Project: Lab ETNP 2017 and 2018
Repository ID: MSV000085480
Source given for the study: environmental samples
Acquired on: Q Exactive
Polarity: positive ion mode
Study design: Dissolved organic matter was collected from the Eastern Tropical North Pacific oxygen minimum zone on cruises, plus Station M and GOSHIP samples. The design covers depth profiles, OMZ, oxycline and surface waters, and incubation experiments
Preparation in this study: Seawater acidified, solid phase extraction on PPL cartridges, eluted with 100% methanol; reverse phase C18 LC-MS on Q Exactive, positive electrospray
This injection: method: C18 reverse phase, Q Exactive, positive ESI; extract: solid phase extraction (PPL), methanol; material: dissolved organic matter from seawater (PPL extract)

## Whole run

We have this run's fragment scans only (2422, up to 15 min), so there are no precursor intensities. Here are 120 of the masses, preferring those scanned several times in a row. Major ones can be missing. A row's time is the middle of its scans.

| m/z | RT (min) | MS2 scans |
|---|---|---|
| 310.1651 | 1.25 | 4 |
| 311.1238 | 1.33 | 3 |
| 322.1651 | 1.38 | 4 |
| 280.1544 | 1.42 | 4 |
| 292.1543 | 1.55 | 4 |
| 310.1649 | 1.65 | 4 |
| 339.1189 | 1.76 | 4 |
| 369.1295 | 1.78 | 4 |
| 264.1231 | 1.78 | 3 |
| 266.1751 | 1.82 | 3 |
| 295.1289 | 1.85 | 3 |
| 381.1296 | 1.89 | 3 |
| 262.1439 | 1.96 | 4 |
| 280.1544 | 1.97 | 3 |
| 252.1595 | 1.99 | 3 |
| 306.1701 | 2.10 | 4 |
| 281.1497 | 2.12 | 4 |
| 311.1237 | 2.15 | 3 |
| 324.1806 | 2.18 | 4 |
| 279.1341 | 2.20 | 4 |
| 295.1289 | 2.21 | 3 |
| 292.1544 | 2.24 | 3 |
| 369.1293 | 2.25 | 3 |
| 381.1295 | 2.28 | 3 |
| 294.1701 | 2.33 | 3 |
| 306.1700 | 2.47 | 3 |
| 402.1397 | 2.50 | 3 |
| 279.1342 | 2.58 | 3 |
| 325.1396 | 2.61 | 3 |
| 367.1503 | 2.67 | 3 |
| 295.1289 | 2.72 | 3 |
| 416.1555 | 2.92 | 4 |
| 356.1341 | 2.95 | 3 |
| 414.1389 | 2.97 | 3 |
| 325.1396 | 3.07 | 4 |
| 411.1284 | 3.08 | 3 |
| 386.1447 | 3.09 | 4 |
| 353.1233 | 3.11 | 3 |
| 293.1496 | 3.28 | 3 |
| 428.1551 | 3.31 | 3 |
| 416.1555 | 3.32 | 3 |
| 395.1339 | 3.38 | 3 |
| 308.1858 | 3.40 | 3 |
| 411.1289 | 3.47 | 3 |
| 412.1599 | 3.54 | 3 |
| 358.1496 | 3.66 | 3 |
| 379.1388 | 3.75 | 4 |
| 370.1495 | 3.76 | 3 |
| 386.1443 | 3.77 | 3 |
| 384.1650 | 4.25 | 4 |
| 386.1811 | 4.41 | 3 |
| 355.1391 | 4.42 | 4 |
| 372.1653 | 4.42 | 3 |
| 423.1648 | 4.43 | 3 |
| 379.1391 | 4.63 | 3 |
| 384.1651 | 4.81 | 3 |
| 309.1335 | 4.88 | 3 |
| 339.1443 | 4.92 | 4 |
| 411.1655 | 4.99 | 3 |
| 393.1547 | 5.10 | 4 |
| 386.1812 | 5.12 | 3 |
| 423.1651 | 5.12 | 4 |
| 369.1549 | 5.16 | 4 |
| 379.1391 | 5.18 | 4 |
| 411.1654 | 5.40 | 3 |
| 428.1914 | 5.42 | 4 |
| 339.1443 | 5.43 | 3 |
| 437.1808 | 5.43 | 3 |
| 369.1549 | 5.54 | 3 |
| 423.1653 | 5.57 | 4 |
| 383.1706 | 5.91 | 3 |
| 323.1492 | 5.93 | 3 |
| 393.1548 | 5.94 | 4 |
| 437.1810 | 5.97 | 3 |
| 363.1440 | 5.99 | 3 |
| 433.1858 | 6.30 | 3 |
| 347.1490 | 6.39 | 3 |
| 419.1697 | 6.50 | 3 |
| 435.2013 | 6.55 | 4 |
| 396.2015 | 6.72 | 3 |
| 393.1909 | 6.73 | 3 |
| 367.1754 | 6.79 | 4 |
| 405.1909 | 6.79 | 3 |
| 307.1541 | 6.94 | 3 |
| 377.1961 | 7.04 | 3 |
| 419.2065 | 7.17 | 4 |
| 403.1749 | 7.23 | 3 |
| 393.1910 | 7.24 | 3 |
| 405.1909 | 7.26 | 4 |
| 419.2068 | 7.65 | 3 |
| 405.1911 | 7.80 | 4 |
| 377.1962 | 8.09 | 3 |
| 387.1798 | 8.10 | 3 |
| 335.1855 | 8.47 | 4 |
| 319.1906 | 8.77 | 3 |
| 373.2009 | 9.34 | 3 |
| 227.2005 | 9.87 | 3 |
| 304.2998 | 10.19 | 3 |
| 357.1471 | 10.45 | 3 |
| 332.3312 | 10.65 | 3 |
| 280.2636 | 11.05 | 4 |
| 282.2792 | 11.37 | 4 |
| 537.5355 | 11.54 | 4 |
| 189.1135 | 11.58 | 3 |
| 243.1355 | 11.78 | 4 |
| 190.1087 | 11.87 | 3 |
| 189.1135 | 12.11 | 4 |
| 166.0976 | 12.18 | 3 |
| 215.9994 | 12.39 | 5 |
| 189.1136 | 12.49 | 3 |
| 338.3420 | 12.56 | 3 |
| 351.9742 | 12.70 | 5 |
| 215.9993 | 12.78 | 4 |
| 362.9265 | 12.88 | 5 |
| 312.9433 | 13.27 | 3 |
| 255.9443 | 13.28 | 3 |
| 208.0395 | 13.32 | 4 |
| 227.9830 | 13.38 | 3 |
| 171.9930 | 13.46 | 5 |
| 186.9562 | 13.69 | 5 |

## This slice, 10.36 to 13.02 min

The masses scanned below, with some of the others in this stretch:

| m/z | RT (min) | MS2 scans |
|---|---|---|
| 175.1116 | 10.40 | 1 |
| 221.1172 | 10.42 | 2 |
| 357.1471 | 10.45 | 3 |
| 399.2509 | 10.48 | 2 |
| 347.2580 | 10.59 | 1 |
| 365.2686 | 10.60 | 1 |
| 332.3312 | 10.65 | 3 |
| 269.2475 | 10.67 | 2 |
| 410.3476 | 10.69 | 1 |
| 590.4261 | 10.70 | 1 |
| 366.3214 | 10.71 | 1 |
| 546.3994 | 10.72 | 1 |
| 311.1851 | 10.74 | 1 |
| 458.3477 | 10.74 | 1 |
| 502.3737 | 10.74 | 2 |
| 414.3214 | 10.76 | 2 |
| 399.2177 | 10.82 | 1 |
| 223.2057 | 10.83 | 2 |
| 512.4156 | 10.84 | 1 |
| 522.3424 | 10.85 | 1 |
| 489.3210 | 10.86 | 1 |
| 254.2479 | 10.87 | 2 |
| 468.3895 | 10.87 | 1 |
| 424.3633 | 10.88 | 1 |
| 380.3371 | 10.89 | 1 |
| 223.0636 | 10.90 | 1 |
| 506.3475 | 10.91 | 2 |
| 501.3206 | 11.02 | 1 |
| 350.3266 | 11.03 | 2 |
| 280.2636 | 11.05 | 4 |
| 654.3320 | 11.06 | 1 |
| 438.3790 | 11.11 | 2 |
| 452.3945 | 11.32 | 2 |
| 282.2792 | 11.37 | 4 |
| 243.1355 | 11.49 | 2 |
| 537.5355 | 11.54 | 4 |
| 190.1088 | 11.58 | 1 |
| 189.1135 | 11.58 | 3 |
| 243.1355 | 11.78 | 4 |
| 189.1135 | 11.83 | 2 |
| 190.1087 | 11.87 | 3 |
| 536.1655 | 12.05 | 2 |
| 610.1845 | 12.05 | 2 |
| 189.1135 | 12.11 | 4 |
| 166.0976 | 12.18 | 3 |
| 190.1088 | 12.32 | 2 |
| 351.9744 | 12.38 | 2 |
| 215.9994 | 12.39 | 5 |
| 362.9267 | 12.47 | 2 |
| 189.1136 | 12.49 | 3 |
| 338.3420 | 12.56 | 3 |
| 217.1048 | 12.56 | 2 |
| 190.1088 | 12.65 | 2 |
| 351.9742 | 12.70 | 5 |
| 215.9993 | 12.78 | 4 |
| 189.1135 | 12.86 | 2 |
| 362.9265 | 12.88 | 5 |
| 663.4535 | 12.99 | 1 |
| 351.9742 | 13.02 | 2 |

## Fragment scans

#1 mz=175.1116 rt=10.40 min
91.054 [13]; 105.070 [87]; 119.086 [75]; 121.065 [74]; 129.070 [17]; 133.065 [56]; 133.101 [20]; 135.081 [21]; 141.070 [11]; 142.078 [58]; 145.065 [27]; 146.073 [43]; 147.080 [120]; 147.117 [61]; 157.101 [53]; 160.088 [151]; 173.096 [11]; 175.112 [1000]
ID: The ion is C12H15O+.

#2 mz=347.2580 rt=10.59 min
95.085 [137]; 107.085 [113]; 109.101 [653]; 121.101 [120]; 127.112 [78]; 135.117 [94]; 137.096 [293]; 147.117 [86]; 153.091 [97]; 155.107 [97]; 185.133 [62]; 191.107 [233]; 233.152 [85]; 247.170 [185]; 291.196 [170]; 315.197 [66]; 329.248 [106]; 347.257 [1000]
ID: The ion is C22H35O3+.

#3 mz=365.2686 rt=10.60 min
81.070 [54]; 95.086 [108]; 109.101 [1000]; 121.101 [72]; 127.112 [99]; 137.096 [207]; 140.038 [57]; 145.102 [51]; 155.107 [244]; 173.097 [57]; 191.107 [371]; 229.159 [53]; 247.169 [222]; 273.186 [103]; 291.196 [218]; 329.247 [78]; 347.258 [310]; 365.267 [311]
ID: The ion is C22H37O4+.

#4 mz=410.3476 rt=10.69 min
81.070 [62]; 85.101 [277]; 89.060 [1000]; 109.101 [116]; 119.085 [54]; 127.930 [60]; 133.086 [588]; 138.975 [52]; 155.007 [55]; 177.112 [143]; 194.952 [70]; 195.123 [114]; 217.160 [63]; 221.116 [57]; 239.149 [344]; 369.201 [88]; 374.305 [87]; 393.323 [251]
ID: [M+NH4]+ of C21H44O6; a weak lead is 2-[2-[2-[2-(2-undecoxyethoxy)ethoxy]ethoxy]ethoxy]ethanol, CCCCCCCCCCCOCCOCCOCCOCCOCCO or something close to it.

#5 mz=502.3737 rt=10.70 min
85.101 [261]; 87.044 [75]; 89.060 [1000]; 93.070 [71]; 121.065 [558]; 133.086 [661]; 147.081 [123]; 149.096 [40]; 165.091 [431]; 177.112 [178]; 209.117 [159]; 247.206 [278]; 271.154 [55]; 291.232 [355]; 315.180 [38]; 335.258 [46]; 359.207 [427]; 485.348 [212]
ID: Precursor loses NH3 to 485.348. Ion C27H52NO7+, likely [M+NH4]+ of C27H48O7; structure open.
Structure candidates for C27H48O7 [M+NH4]+, most likely first: 0.21 CCCCCCC(C)(C)c1ccc(OCCOCCOCCOCCOCCOCCO)cc1; 0.14 CCCCCCCCCc1ccc(OCCOCCOCCOCCOCCOCCO)cc1; 0.65 other

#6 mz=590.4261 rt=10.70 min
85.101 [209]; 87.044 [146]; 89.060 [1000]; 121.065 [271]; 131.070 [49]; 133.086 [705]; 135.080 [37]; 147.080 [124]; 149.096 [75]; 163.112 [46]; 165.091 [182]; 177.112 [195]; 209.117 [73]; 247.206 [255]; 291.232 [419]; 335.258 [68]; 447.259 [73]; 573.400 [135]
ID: Precursor loses NH3 to 573.400. [M+NH4]+ of C31H56O9; a weak lead is CCCCCCCCCc1ccc(OCCOCCOCCOCCOCCOCCOCCOCCO)cc1 or something close to it.
Structure candidates for C31H56O9 [M+NH4]+, most likely first: 0.30 CCCCCCCCCc1ccc(OCCOCCOCCOCCOCCOCCOCCOCCO)cc1; 0.20 CCCCCCC(C)(C)c1ccc(OCCOCCOCCOCCOCCOCCOCCOCCO)cc1; 0.50 other

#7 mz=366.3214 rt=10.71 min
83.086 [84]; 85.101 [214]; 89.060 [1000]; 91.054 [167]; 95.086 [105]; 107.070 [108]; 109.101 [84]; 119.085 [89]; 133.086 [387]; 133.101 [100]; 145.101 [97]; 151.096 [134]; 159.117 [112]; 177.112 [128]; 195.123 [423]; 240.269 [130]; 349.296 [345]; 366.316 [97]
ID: [M+NH4]+ of C19H40O5; a weak lead is 2-[2-[2-(2-undecoxyethoxy)ethoxy]ethoxy]ethanol, CCCCCCCCCCCOCCOCCOCCOCCO or something close to it.
Structure candidates for C19H40O5 [M+NH4]+, most likely first: 0.27 2-[2-[2-(2-undecoxyethoxy)ethoxy]ethoxy]ethanol, CCCCCCCCCCCOCCOCCOCCOCCO; 0.73 other

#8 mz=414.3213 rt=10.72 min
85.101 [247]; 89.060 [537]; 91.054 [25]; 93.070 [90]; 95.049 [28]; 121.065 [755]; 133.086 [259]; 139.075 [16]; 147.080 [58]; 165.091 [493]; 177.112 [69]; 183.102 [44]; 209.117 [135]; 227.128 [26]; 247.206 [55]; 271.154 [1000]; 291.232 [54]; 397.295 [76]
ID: Assigned ions: 271.154 C14H23O5+, 121.065 C8H9O+. Ion C23H44NO5+, likely [M+NH4]+ of C23H40O5; structure open.

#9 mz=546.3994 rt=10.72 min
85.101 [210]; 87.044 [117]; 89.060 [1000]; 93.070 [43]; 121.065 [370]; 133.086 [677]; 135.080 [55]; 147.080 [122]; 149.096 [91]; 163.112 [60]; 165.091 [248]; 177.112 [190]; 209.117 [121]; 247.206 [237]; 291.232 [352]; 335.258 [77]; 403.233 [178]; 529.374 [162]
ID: Precursor loses NH3 to 529.374. Assigned product ions: 291.232 C19H31O2+, 247.206 C17H27O+, 165.091 C10H13O2+, 121.065 C8H9O+. [M+NH4]+ of C29H52O8; a weak lead is CCCCCCCCCc1ccc(OCCOCCOCCOCCOCCOCCOCCO)cc1 or something close to it. Class: Benzene and substituted derivatives.
Structure candidates for C29H52O8 [M+NH4]+, most likely first: 0.22 CCCCCCCCCc1ccc(OCCOCCOCCOCCOCCOCCOCCO)cc1; 0.18 CCCCCCC(C)(C)c1ccc(OCCOCCOCCOCCOCCOCCOCCO)cc1; 0.60 other

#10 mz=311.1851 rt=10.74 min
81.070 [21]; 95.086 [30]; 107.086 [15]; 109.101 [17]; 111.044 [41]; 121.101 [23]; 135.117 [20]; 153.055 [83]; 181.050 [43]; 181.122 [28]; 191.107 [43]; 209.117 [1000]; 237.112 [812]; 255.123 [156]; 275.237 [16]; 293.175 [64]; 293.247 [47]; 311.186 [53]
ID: Precursor loses C4H8 to 255.123. Fragment formulas: 293.175 C17H25O4+, 255.123 C13H19O5+, 237.112 C13H17O4+, 209.117 C12H17O3+, 181.050 C9H9O4+, 153.055 C8H9O3+. Ion C17H27O5+, likely [M+H]+ of C17H26O5; structure open.

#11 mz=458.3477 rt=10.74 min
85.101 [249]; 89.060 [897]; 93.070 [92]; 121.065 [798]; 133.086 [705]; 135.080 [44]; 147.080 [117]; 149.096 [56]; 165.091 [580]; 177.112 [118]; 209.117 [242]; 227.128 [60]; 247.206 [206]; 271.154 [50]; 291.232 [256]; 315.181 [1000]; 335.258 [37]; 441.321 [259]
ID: Precursor loses NH3 to 441.321. Assigned ions: 315.181 C16H27O6+, 121.065 C8H9O+. Ion C25H48NO6+, likely [M+NH4]+ of C25H44O6; structure open.
Structure candidates for C25H44O6 [M+NH4]+, most likely first: 0.28 CCCCCCC(C)(C)c1ccc(OCCOCCOCCOCCOCCO)cc1; 0.14 CCCCCCCCCc1ccc(OCCOCCOCCOCCOCCO)cc1; 0.58 other

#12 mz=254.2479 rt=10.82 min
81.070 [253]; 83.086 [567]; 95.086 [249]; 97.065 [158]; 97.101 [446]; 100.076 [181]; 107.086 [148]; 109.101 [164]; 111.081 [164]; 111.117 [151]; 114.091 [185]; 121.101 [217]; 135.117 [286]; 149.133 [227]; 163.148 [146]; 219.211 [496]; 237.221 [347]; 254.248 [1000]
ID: Precursor loses NH3 to 237.221, H2O + NH3 to 219.211. Ion C16H32NO+, likely [M+H]+ of C16H31NO; structure open.

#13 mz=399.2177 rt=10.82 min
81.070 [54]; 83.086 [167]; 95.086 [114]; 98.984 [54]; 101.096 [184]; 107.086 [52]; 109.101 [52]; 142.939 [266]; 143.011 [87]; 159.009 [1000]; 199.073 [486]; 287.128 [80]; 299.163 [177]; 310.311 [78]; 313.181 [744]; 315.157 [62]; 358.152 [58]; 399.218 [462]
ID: Ion C19H36NaO5S+, likely [M+Na]+ of C19H36O5S; structure open. Class: Carboxylic acids and derivatives. Another ion of the same compound would help confirm this.

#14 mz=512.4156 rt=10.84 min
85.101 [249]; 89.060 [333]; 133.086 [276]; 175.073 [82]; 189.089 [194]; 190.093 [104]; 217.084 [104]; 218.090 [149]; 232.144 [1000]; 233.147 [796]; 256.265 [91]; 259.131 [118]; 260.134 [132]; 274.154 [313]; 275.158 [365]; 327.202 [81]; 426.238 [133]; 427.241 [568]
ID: Ion formula probably C26H58NO8+. A better scan would help confirm this.

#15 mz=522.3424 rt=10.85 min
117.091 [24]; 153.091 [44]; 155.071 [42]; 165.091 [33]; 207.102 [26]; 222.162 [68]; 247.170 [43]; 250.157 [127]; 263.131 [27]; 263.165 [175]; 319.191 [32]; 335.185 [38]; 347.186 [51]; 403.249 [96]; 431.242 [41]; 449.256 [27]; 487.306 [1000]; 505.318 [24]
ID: Precursor loses H2O + NH3 to 487.306. Peaks explained: 487.306 C29H43O6+, 403.249 C24H35O5+, 347.186 C20H27O5+, 263.165 C16H23O3+, 247.170 C16H23O2+, 153.091 C9H13O2+. Ion C29H48NO7+, likely [M+NH4]+ of C29H44O7; structure open.

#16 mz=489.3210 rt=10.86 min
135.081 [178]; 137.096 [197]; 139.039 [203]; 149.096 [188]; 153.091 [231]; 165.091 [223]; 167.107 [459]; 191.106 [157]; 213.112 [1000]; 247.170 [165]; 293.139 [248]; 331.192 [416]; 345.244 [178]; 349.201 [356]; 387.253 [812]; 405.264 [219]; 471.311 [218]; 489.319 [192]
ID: Peaks explained: 387.253 C24H35O4+, 213.112 C11H17O4+, 167.107 C10H15O2+. The ion is C29H45O6+.

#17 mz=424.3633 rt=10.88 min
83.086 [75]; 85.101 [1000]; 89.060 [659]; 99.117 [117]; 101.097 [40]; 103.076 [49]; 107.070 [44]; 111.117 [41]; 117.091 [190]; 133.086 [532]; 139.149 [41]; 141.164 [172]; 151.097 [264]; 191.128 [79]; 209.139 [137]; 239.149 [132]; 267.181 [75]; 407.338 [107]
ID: Precursor loses NH3 to 407.338. [M+NH4]+ of C22H46O6; a weak lead is Laureth-5, CCCCCCCCCCCCOCCOCCOCCOCCOCCO or something close to it.

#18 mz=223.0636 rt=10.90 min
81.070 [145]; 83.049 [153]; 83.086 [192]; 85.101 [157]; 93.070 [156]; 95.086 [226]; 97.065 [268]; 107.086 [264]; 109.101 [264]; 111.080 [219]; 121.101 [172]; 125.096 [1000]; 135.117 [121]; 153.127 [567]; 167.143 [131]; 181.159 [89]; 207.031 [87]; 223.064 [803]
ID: Low-mass fragments fit 125.096 C8H13O+, 111.080 C7H11O+, 107.086 C8H11+, 97.065 C6H9O+, 95.086 C7H11+.

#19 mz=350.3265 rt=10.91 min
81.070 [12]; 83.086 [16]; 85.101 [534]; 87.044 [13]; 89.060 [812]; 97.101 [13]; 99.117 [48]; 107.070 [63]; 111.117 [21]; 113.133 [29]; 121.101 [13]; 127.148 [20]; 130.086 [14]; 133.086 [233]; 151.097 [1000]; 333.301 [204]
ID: Precursor loses NH3 to 333.301. Fragments: 333.301 C19H41O4+, 151.097 C6H15O4+, 107.070 C4H11O3+, 99.117 C7H15+, 85.101 C6H13+. [M+NH4]+ of C19H40O4; a weak lead is 2-[2-(2-tridecoxyethoxy)ethoxy]ethanol, CCCCCCCCCCCCCOCCOCCOCCO or something close to it. Class: Organooxygen compounds.

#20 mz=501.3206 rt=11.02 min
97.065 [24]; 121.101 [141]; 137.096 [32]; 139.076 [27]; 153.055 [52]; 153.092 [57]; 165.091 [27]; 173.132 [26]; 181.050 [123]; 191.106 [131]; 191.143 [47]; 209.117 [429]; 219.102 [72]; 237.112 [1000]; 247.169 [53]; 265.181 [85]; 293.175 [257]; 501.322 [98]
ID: The ion is C30H45O6+.

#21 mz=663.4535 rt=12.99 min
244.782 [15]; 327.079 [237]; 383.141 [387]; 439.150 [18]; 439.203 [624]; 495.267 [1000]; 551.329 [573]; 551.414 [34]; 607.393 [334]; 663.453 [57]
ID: Putatively Tris(2,4-di-tert-butylphenyl)phosphate (C42H63O4P, [M+H]+): c1c(C(C)(C)C)ccc(OP(=O)(Oc2ccc(C(C)(C)C)cc2C(C)(C)C)Oc2ccc(C(C)(C)C)cc2C(C)(C)C)c1C(C)(C)C No standard was run, so an isomer is possible.

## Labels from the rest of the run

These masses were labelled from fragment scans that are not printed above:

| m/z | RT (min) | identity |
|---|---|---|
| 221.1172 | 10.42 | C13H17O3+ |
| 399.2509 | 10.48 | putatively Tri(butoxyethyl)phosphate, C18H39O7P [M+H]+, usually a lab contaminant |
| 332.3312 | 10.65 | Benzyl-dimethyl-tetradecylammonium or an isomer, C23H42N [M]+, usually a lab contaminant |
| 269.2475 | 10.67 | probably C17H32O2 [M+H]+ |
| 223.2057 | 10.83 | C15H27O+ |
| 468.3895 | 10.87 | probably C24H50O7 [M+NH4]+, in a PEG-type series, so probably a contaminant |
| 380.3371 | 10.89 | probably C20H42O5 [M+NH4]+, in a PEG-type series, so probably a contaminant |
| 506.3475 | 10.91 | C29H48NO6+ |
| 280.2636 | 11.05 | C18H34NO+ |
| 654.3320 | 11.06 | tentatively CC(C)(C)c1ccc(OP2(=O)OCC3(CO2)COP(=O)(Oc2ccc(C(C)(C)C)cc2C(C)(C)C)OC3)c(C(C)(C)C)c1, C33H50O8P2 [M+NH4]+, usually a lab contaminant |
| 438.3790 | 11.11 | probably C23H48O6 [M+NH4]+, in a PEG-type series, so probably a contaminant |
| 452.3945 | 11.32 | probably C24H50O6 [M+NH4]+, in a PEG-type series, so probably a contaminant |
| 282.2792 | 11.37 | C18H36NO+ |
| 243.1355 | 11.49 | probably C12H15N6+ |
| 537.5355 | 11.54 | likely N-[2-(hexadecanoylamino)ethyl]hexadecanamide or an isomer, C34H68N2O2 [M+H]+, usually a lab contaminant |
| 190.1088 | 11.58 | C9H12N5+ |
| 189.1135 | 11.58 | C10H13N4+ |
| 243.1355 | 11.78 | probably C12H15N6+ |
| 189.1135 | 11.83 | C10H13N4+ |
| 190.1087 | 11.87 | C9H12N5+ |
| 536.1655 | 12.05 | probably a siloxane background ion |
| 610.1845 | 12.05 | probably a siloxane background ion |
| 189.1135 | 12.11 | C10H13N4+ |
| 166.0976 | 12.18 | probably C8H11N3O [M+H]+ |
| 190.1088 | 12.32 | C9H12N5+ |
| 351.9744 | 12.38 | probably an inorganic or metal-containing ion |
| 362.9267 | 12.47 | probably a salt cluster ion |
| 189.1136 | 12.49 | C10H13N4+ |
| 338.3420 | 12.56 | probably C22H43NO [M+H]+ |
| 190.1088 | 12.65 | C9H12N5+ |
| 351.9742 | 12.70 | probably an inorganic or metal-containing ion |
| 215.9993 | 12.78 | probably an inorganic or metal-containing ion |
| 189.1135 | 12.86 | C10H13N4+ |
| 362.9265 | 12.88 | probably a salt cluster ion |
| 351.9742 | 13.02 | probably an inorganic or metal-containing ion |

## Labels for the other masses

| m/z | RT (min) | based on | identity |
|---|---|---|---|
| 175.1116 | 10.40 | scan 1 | C12H15O+ |
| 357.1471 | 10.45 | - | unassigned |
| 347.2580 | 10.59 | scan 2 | C22H35O3+ |
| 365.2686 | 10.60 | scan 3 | C22H37O4+ |
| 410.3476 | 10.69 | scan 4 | tentatively 2-[2-[2-[2-(2-undecoxyethoxy)ethoxy]ethoxy]ethoxy]ethanol or an isomer, C21H44O6 [M+NH4]+, usually a lab contaminant |
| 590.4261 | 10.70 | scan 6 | tentatively CCCCCCCCCc1ccc(OCCOCCOCCOCCOCCOCCOCCOCCO)cc1 or an isomer, C31H56O9 [M+NH4]+, usually a lab contaminant |
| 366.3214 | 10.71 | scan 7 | tentatively 2-[2-[2-(2-undecoxyethoxy)ethoxy]ethoxy]ethanol or an isomer, C19H40O5 [M+NH4]+, usually a lab contaminant |
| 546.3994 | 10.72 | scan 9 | tentatively CCCCCCCCCc1ccc(OCCOCCOCCOCCOCCOCCOCCO)cc1 or an isomer, C29H52O8 [M+NH4]+, usually a lab contaminant |
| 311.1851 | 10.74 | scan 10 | probably C17H26O5 [M+H]+ |
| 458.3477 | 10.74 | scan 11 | probably C25H44O6 [M+NH4]+, in a PEG-type series, so probably a contaminant |
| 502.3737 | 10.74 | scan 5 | probably C27H48O7 [M+NH4]+, in a PEG-type series, so probably a contaminant |
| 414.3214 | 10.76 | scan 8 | probably C23H40O5 [M+NH4]+, in a PEG-type series, so probably a contaminant |
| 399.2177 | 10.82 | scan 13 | probably C19H36O5S [M+Na]+ |
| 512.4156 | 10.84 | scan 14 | tentatively C26H58NO8+, in a PEG-type series, so probably a contaminant |
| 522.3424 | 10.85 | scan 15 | probably C29H44O7 [M+NH4]+ |
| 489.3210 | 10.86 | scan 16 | C29H45O6+ |
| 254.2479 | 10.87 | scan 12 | probably C16H31NO [M+H]+ |
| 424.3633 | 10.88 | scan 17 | tentatively Laureth-5 or an isomer, C22H46O6 [M+NH4]+, usually a lab contaminant |
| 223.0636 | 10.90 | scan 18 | unassigned |
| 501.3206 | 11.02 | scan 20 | C30H45O6+ |
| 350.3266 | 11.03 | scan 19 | tentatively 2-[2-(2-tridecoxyethoxy)ethoxy]ethanol or an isomer, C19H40O4 [M+NH4]+, usually a lab contaminant |
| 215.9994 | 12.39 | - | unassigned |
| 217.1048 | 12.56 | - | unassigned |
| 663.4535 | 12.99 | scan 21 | putatively Tris(2,4-di-tert-butylphenyl)phosphate, C42H63O4P [M+H]+, usually a lab contaminant |